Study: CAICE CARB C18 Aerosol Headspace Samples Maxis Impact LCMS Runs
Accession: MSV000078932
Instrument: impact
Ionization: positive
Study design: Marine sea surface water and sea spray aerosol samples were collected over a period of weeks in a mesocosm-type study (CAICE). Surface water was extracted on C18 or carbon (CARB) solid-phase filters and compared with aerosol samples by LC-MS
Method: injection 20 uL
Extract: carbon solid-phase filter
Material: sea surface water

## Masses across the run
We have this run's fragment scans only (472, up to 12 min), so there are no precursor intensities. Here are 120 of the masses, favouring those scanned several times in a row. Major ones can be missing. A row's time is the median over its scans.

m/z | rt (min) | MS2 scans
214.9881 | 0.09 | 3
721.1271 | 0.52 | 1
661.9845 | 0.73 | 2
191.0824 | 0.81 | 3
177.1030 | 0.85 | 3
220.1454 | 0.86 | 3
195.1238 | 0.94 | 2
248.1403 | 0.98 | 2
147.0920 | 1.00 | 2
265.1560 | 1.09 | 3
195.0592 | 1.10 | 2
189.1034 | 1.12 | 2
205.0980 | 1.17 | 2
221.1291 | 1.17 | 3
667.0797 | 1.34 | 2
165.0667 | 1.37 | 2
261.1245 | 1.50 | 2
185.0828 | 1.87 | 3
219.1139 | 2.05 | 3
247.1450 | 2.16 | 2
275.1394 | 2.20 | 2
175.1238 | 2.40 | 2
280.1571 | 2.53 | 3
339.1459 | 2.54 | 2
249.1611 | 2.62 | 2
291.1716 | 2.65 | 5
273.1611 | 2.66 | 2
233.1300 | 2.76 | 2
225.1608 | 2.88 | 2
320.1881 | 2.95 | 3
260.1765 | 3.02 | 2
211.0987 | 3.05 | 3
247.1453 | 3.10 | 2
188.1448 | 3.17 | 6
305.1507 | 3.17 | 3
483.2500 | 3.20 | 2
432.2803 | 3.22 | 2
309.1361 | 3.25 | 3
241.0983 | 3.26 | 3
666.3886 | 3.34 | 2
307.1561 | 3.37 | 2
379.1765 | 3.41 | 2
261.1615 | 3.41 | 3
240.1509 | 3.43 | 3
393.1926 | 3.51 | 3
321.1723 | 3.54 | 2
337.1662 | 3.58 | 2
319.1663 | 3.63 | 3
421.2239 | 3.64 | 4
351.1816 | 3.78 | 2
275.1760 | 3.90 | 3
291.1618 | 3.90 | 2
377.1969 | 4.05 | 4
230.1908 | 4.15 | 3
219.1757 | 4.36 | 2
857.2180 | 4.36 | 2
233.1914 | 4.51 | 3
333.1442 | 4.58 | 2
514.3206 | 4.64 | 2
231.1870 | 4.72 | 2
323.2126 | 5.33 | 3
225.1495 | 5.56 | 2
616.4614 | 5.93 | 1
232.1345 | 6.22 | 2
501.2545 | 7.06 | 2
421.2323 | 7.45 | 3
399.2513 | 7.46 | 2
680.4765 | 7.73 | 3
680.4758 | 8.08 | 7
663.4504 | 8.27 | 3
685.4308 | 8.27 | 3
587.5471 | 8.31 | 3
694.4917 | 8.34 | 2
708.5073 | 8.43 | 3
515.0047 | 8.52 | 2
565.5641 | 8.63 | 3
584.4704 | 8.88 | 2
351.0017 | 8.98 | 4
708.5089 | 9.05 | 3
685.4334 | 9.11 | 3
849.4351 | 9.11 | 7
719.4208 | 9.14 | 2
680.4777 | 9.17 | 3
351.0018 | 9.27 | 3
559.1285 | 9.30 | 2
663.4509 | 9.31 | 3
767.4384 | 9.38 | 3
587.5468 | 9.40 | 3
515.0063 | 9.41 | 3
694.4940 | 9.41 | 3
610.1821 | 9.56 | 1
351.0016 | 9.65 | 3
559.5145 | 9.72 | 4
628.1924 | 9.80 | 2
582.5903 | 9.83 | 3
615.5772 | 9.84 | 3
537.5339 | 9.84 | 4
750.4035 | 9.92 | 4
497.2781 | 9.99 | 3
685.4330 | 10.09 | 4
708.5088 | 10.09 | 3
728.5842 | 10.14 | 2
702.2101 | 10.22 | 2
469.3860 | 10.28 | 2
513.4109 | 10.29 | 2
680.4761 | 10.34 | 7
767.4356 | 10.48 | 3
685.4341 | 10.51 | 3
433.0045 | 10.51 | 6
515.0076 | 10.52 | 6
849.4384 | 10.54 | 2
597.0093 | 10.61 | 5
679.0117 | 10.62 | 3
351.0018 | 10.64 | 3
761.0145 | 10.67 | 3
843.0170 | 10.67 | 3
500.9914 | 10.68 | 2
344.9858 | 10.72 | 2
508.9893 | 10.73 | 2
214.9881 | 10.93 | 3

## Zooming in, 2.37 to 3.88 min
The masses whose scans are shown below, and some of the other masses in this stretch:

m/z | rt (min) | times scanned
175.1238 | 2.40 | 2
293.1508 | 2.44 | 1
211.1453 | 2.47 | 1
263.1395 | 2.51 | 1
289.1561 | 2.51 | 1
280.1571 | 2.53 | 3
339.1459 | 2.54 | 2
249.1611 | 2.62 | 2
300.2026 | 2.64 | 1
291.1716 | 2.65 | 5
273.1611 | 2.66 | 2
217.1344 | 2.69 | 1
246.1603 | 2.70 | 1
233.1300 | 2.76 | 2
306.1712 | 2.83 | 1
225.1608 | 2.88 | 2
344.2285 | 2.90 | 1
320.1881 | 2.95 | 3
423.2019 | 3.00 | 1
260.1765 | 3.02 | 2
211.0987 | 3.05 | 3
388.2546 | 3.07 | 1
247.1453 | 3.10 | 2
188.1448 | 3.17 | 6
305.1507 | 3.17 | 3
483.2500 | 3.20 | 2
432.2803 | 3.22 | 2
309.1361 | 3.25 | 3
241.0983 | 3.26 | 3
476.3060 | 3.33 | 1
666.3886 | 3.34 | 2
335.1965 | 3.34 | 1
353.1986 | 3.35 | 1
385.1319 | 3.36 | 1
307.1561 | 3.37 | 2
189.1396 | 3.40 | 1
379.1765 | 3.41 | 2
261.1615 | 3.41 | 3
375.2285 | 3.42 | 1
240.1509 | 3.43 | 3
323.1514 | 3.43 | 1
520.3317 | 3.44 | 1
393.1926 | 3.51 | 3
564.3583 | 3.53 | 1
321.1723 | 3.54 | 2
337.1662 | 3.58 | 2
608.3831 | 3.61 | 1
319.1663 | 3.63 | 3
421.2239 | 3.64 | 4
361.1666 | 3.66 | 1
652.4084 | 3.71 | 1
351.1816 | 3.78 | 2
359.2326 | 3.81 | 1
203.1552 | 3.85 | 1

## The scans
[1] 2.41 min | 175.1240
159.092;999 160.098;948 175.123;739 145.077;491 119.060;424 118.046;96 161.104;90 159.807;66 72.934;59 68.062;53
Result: C11H15N2+; most likely C11H14N2 as [M+H]+. No structure assigned. Estimated probability 0.86.
Possible structures for C11H14N2 [M+H]+ (probability): 2-tert-butyl-1H-benzimidazole, CC(C)(C)c1nc2ccccc2[nH]1 0.20; other 0.80
Annotated peaks: 119.060: C7H7N2+; 145.077: C9H9N2+; 159.092: C10H11N2+; 175.123: C11H15N2+ (precursor)

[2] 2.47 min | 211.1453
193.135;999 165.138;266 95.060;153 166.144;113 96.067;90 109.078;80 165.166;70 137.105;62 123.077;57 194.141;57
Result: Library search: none. Ranked ion formulas (unconfirmed): C11H19N2O2+, score 0.72. Top candidate: [M+H]+ of C11H18N2O2. Assuming C11H19N2O2+: fragment formulas: 193.135 C11H17N2O+, 165.138 C10H17N2+, 109.078 C6H9N2+, 95.060 C5H7N2+. Precursor loses H2O to 193.135.

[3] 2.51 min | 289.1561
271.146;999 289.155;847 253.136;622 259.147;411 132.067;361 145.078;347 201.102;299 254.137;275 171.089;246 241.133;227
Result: Ion formula probably C16H21N2O3+. This scan alone may not settle the call. Estimated probability 0.71.
Annotated peaks: 132.067: C5H10NO3+; 145.078: C9H9N2+; 201.102: C12H13N2O+; 241.133: C15H17N2O+; 253.136: C16H17N2O+; 259.147: C15H19N2O2+; 271.146: C16H19N2O2+; 289.155: C16H21N2O3+ (precursor)

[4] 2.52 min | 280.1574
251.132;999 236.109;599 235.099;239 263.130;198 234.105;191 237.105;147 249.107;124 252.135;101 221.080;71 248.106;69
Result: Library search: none. No confident formula. Precursor loses NH3 to 263.130, C2H7N to 235.099.

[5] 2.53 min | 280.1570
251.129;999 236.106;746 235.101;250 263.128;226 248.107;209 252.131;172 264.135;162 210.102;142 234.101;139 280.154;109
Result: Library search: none. Ranked ion formulas (unconfirmed): C15H23ClN3+, score 0.49; C12H26NO4S+, score 0.25. Precursor loses C2H7N to 235.101.

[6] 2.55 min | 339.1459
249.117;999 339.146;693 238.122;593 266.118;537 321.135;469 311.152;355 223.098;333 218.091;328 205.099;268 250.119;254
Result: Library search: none. Ranked ion formulas (unconfirmed): C18H19N4O3+, score 0.22. Precursor loses H2O to 321.135, CO to 311.152.

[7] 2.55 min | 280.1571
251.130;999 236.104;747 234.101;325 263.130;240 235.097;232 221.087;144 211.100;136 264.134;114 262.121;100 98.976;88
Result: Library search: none. No confident formula. Precursor loses NH3 to 263.130.

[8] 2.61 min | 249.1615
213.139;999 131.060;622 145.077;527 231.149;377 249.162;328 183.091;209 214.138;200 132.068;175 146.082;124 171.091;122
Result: Ion formula probably C14H21N2O2+. This ion alone may not settle the call. Estimated probability 0.57.
Annotated peaks: 131.060: C8H7N2+; 145.077: C9H9N2+; 171.091: C11H11N2+; 183.091: C12H11N2+; 213.139: C14H17N2+; 231.149: C14H19N2O+; 249.162: C14H21N2O2+ (precursor)

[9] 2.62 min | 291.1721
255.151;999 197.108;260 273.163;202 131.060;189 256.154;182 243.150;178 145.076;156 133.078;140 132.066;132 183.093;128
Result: C16H23N2O3+; most likely C16H22N2O3 as [M+H]+. No structure assigned. Estimated probability 0.83.
Annotated peaks: 131.060: C8H7N2+; 132.066: C5H10NO3+; 145.076: C9H9N2+; 197.108: C13H13N2+; 243.150: C15H19N2O+; 255.151: C16H19N2O+

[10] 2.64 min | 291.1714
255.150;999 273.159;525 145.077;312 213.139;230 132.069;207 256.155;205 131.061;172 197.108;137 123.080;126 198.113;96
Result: C16H23N2O3+; most likely C16H22N2O3 as [M+H]+. No structure assigned. Estimated probability 0.85.
Annotated peaks: 123.080: C8H11O+; 131.061: C8H7N2+; 145.077: C9H9N2+; 197.108: C13H13N2+; 198.113: C10H16NO3+; 213.139: C14H17N2+; 255.150: C16H19N2O+; 273.159: C16H21N2O2+

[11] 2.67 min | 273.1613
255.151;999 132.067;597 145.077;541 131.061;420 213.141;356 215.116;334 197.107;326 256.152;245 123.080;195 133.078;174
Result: Appears at about the same time as scan 9, and the two masses fit one molecule, C16H22N2O3, as [M+H]+ there and [M+H-H2O]+ here. From this scan alone: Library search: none. Ranked ion formulas (unconfirmed): C13H25N2O2S+, score 0.54; C16H21N2O2+, score 0.20. Top candidate: [M+H]+ of C13H24N2O2S. Assuming C13H25N2O2S+: peaks explained: 255.151 C13H23N2OS+, 213.141 C11H21N2S+, 145.077 C9H9N2+, 131.061 C8H7N2+, 123.080 C8H11O+. Precursor loses H2O to 255.151, C2H4O2 to 213.141.

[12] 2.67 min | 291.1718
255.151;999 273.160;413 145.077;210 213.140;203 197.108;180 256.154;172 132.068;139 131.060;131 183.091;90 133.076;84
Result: C16H23N2O3+; most likely C16H22N2O3 as [M+H]+. No structure assigned. Estimated probability 0.86.
Annotated peaks: 131.060: C8H7N2+; 133.076: C8H9N2+; 145.077: C9H9N2+; 197.108: C13H13N2+; 213.140: C14H17N2+; 255.151: C16H19N2O+; 273.160: C16H21N2O2+

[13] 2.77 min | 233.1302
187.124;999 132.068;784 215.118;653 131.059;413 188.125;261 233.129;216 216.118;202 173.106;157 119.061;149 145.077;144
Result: [M+H]+ of C13H16N2O2; a weak lead is Pirmagrel, O=C(O)CCCCCc1cccc2cncn12 or something close to it. Estimated probability 0.56.
Possible structures for C13H16N2O2 [M+H]+ (probability): Pirmagrel, O=C(O)CCCCCc1cccc2cncn12 0.31; other 0.69
Annotated peaks: 119.061: C7H7N2+; 131.059: C8H7N2+; 145.077: C9H9N2+; 173.106: C11H13N2+; 187.124: C12H15N2+; 215.118: C13H15N2O+; 233.129: C13H17N2O2+ (precursor)

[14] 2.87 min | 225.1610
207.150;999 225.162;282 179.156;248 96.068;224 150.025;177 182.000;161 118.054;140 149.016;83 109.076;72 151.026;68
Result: C12H21N2O2+; most likely C12H20N2O2 as [M+H]+. No structure assigned. This scan alone may not settle the call. Estimated probability 0.88.
Possible structures for C12H20N2O2 [M+H]+ (probability): 8-(1-methylimidazol-2-yl)octanoic acid, Cn1ccnc1CCCCCCCC(=O)O 0.13; other 0.87
Annotated peaks: 109.076: C6H9N2+; 179.156: C11H19N2+; 207.150: C12H19N2O+; 225.162: C12H21N2O2+ (precursor)

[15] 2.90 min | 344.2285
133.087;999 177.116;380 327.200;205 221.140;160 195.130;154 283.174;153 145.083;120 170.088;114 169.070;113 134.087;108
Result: Composition C14H34NO8+; not identified further. Estimated probability 0.94. Class: Organooxygen compounds. This scan alone may not settle the call.
Annotated peaks: 133.087: C6H13O3+; 169.070: C5H13O6+; 283.174: C12H27O7+; 327.200: C14H31O8+

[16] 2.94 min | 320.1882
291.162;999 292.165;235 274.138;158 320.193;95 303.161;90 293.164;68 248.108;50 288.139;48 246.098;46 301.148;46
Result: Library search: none. No confident formula.

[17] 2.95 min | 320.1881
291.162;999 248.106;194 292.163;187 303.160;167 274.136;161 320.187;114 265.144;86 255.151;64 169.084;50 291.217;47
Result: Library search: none. Ranked ion formulas (unconfirmed): C18H27ClN3+, score 0.45; C15H30NO4S+, score 0.27.

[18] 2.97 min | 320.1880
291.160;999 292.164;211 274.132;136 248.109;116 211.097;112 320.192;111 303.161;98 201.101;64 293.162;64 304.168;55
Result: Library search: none. Ranked ion formulas (unconfirmed): C18H26NO4+, score 0.20.

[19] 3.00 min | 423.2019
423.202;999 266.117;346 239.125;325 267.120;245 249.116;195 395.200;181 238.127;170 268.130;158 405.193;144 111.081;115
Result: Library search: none. No confident formula. Precursor loses H2O to 405.193.

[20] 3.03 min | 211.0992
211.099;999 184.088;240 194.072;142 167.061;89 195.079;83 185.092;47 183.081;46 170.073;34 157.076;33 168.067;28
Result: [M+H]+ of C12H10N4; a weak lead is 2,3-Phenazinediamine, Nc1cc2nc3ccccc3nc2cc1N or something close to it. Estimated probability 0.57. Class: Diazanaphthalenes.
Possible structures for C12H10N4 [M+H]+ (probability): 2,3-Phenazinediamine, Nc1cc2nc3ccccc3nc2cc1N 0.48; phenazine-2,8-diamine, Nc1ccc2nc3ccc(N)cc3nc2c1 0.05; phenazine-2,7-diamine, Nc1ccc2nc3cc(N)ccc3nc2c1 0.05; phenazine-1,3-diamine, Nc1cc(N)c2nc3ccccc3nc2c1 0.03; other 0.39
Annotated peaks: 157.076: C10H9N2+; 167.061: C11H7N2+; 170.073: C10H8N3+; 184.088: C11H10N3+; 194.072: C12H8N3+; 211.099: C12H11N4+ (precursor)

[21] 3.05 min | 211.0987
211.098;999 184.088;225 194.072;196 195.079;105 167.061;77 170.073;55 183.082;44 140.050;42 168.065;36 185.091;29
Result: [M+H]+ of C12H10N4; a weak lead is 2,3-Phenazinediamine, Nc1cc2nc3ccccc3nc2cc1N or something close to it. Estimated probability 0.57. Class: Diazanaphthalenes.
Possible structures for C12H10N4 [M+H]+ (probability): 2,3-Phenazinediamine, Nc1cc2nc3ccccc3nc2cc1N 0.47; phenazine-2,8-diamine, Nc1ccc2nc3ccc(N)cc3nc2c1 0.05; phenazine-2,7-diamine, Nc1ccc2nc3cc(N)ccc3nc2c1 0.05; phenazine-1,3-diamine, Nc1cc(N)c2nc3ccccc3nc2c1 0.03; other 0.40
Annotated peaks: 140.050: C10H6N+; 167.061: C11H7N2+; 170.073: C10H8N3+; 184.088: C11H10N3+; 194.072: C12H8N3+; 211.098: C12H11N4+ (precursor)

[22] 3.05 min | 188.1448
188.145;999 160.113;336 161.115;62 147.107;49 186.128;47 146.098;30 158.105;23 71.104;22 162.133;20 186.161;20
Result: C13H18N+; most likely C13H17N as [M+H]+. No structure assigned. This scan alone may not settle the call. Estimated probability 0.76.
Possible structures for C13H17N [M+H]+ (probability): 1,2,3,4,5,6,7,8-octahydroacridine, c1c2c(nc3c1CCCC3)CCCC2 0.12; other 0.88
Annotated peaks: 160.113: C11H14N+; 188.145: C13H18N+ (precursor)

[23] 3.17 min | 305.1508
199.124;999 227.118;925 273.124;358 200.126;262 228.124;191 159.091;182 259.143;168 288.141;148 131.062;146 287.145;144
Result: C16H21N2O4+; most likely C16H20N2O4 as [M+H]+. No structure assigned. Estimated probability 0.76.
Annotated peaks: 131.062: C8H7N2+; 159.091: C10H11N2+; 199.124: C13H15N2+; 227.118: C14H15N2O+; 228.124: C11H18NO4+; 259.143: C15H19N2O2+; 273.124: C15H17N2O3+

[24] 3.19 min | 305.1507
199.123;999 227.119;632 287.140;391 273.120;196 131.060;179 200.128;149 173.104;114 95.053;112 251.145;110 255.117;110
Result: C16H21N2O4+; most likely C16H20N2O4 as [M+H]+. No structure assigned. This scan alone may not settle the call. Estimated probability 0.73.
Annotated peaks: 131.060: C8H7N2+; 199.123: C13H15N2+; 227.119: C14H15N2O+; 273.120: C15H17N2O3+; 287.140: C16H19N2O3+

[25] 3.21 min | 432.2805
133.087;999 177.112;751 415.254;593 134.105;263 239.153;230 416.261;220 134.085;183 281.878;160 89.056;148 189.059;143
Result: Composition C18H42NO10+; not identified further. This scan alone may not settle the call.

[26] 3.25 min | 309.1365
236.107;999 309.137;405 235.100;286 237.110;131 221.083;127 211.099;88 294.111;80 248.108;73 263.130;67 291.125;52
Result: Likely nickel adduct ion: NiC16H27O2+. Estimated probability 0.63.

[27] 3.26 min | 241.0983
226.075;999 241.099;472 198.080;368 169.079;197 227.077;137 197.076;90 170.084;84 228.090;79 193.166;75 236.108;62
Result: C14H13N2O2+; most likely C14H12N2O2 as [M+H]+. No structure assigned. This scan alone may not settle the call. Estimated probability 0.77.

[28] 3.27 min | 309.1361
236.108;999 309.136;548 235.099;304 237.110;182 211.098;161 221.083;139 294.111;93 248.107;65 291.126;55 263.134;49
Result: Likely nickel adduct ion: NiC16H27O2+. Estimated probability 0.63.

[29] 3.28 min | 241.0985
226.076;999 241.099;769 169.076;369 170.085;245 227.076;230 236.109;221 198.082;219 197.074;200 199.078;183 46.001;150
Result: Ion formula probably C14H13N2O2+. This scan alone may not settle the call.

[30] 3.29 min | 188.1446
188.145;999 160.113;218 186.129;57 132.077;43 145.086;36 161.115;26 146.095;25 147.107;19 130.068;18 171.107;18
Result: C13H18N+; most likely C13H17N as [M+H]+. No structure assigned. This scan alone may not settle the call. Estimated probability 0.76.
Possible structures for C13H17N [M+H]+ (probability): 1,2,3,4,5,6,7,8-octahydroacridine, c1c2c(nc3c1CCCC3)CCCC2 0.16; 7-methyl-1-azatricyclo[7.3.1.05,13]trideca-5,7,9(13)-triene, Cc1cc2c3c(c1)CCCN3CCC2 0.04; 1,2,3,4,7,8,9,10-octahydrophenanthridine, c1nc2c(c3c1CCCC3)CCCC2 0.03; other 0.77
Annotated peaks: 146.095: C10H12N+; 160.113: C11H14N+; 188.145: C13H18N+ (precursor)

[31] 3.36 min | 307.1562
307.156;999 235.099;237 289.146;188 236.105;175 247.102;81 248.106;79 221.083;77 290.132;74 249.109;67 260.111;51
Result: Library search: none. Ranked ion formulas (unconfirmed): C18H19N4O+, score 0.09. Precursor loses NH3 to 290.132, H2O to 289.146.

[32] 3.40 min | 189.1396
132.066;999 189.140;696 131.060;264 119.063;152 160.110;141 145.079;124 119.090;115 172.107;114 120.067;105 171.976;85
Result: Ion formula probably C12H17N2+. This scan alone may not settle the call.

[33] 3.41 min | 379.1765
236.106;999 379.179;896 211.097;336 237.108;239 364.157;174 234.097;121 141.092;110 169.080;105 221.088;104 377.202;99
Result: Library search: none. Ranked ion formulas (unconfirmed): C18H27N4O3S+, score 0.17.

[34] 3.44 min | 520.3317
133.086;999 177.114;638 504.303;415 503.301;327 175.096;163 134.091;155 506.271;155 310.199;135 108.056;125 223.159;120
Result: Ion formula probably C22H50NO12+. Estimated probability 0.75.
Annotated peaks: 133.086: C6H13O3+; 175.096: C8H15O4+; 503.301: C22H47O12+; 504.303: C21H46NO12+

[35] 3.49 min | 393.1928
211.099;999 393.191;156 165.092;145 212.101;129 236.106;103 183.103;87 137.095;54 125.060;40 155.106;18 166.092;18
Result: Ion formula probably C21H29O7+. This scan alone may not settle the call. Some main peaks are unassigned, so the spectrum may be mixed.

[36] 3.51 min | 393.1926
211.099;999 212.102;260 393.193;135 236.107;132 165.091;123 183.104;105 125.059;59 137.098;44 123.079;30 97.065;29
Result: Ion formula probably C21H29O7+. This scan alone may not settle the call. Some main peaks are unassigned, so the spectrum may be mixed.

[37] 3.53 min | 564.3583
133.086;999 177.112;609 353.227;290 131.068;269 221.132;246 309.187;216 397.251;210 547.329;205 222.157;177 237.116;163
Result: [M+NH4]+ of C24H50O13; a weak lead is dodecaethylene glycol, OCCOCCOCCOCCOCCOCCOCCOCCOCCOCCOCCOCCO or something close to it.

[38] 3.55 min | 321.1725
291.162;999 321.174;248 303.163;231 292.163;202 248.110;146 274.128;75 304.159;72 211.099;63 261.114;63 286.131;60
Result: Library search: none. Ranked ion formulas (unconfirmed): C15H29O5S+, score 0.14; C16H25N4OS+, score 0.09. Precursor loses H2O to 303.163, CH2O to 291.162.

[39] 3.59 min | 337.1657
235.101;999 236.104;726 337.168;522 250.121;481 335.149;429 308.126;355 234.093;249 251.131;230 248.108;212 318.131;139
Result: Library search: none. No confident formula.

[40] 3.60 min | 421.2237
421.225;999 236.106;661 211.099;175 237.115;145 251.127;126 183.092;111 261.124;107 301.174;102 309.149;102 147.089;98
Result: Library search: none. No confident formula.

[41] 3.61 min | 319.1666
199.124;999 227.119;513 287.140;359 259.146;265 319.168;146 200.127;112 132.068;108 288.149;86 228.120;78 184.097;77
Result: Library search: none. Ranked ion formulas (unconfirmed): C14H27N2O4S+, score 0.16. Precursor loses CH4O to 287.140, C2H4O2 to 259.146.

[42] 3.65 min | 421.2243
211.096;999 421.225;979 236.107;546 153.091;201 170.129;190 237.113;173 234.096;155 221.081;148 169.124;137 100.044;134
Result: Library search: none. No confident formula.

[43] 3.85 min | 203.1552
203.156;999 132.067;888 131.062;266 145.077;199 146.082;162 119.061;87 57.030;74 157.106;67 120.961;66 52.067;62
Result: C13H19N2+; most likely C13H18N2 as [M+H]+. No structure assigned. Estimated probability 0.94.
Possible structures for C13H18N2 [M+H]+ (probability): 2-hexyl-1H-benzimidazole, CCCCCCc1nc2ccccc2[nH]1 0.46; other 0.54
Annotated peaks: 119.061: C7H7N2+; 131.062: C8H7N2+; 145.077: C9H9N2+; 203.156: C13H19N2+ (precursor)

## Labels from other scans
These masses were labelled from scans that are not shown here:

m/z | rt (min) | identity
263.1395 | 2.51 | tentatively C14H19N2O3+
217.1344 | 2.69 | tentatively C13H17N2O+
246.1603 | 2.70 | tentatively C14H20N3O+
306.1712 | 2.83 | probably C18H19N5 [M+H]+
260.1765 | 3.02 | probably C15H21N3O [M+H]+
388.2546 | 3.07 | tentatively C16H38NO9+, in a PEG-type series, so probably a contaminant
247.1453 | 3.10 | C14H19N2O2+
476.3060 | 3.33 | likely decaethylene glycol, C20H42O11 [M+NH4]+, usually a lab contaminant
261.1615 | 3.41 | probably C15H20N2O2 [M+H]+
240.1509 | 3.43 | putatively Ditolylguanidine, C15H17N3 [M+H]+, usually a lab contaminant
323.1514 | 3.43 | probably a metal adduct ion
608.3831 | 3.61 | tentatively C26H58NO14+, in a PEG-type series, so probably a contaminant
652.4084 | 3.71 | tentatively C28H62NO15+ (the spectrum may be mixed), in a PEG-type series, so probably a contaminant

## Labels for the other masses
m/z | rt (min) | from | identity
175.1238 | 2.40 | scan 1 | probably C11H14N2 [M+H]+
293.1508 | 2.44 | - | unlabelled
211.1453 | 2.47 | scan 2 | unlabelled
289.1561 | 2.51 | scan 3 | tentatively C16H21N2O3+
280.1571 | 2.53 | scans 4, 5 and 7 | unlabelled
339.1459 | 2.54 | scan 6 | unlabelled
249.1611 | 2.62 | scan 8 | tentatively C14H21N2O2+
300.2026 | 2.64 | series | likely an ethoxylated polymer, one of a series with steps of C2H4O
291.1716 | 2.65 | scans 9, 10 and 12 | probably C16H22N2O3 [M+H]+
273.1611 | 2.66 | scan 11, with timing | probably [M+H-H2O]+ of the molecule that gives 291.1716 (C16H22N2O3)
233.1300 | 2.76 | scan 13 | tentatively Pirmagrel or an isomer, C13H16N2O2 [M+H]+
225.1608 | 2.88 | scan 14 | probably C12H20N2O2 [M+H]+
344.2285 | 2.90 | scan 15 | probably C14H34NO8+, in a PEG-type series, so probably a contaminant
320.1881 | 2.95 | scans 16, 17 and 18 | unlabelled
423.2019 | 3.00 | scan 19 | unlabelled
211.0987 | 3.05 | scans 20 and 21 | tentatively 2,3-Phenazinediamine or an isomer, C12H10N4 [M+H]+
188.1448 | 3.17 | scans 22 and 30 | probably C13H17N [M+H]+
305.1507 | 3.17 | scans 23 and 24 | probably C16H20N2O4 [M+H]+
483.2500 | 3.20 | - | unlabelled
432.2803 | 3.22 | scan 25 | probably C18H42NO10+, in a PEG-type series, so probably a contaminant
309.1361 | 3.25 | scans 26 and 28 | probably a nickel adduct ion
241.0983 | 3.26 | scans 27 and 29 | probably C14H12N2O2 [M+H]+
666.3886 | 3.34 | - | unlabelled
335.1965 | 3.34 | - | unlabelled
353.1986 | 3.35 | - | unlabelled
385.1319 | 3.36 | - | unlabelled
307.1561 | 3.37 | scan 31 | unlabelled
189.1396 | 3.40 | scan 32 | tentatively C12H17N2+
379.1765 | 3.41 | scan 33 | unlabelled
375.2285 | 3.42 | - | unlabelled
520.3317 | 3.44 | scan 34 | tentatively C22H50NO12+, in a PEG-type series, so probably a contaminant
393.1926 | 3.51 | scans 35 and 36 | tentatively C21H29O7+ (the spectrum may be mixed)
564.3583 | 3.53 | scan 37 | tentatively dodecaethylene glycol or an isomer, C24H50O13 [M+NH4]+, usually a lab contaminant
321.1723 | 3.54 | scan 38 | unlabelled
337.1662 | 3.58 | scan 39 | unlabelled
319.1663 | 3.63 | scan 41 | unlabelled
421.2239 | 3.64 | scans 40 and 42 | unlabelled
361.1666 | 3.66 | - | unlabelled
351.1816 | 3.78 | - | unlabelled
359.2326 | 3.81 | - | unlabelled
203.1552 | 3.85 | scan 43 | probably C13H18N2 [M+H]+

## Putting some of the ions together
- At 2.65 min, 2 masses probably come from one molecule, C16H22N2O3: 291.1716 [M+H]+ and 273.1611 [M+H-H2O]+.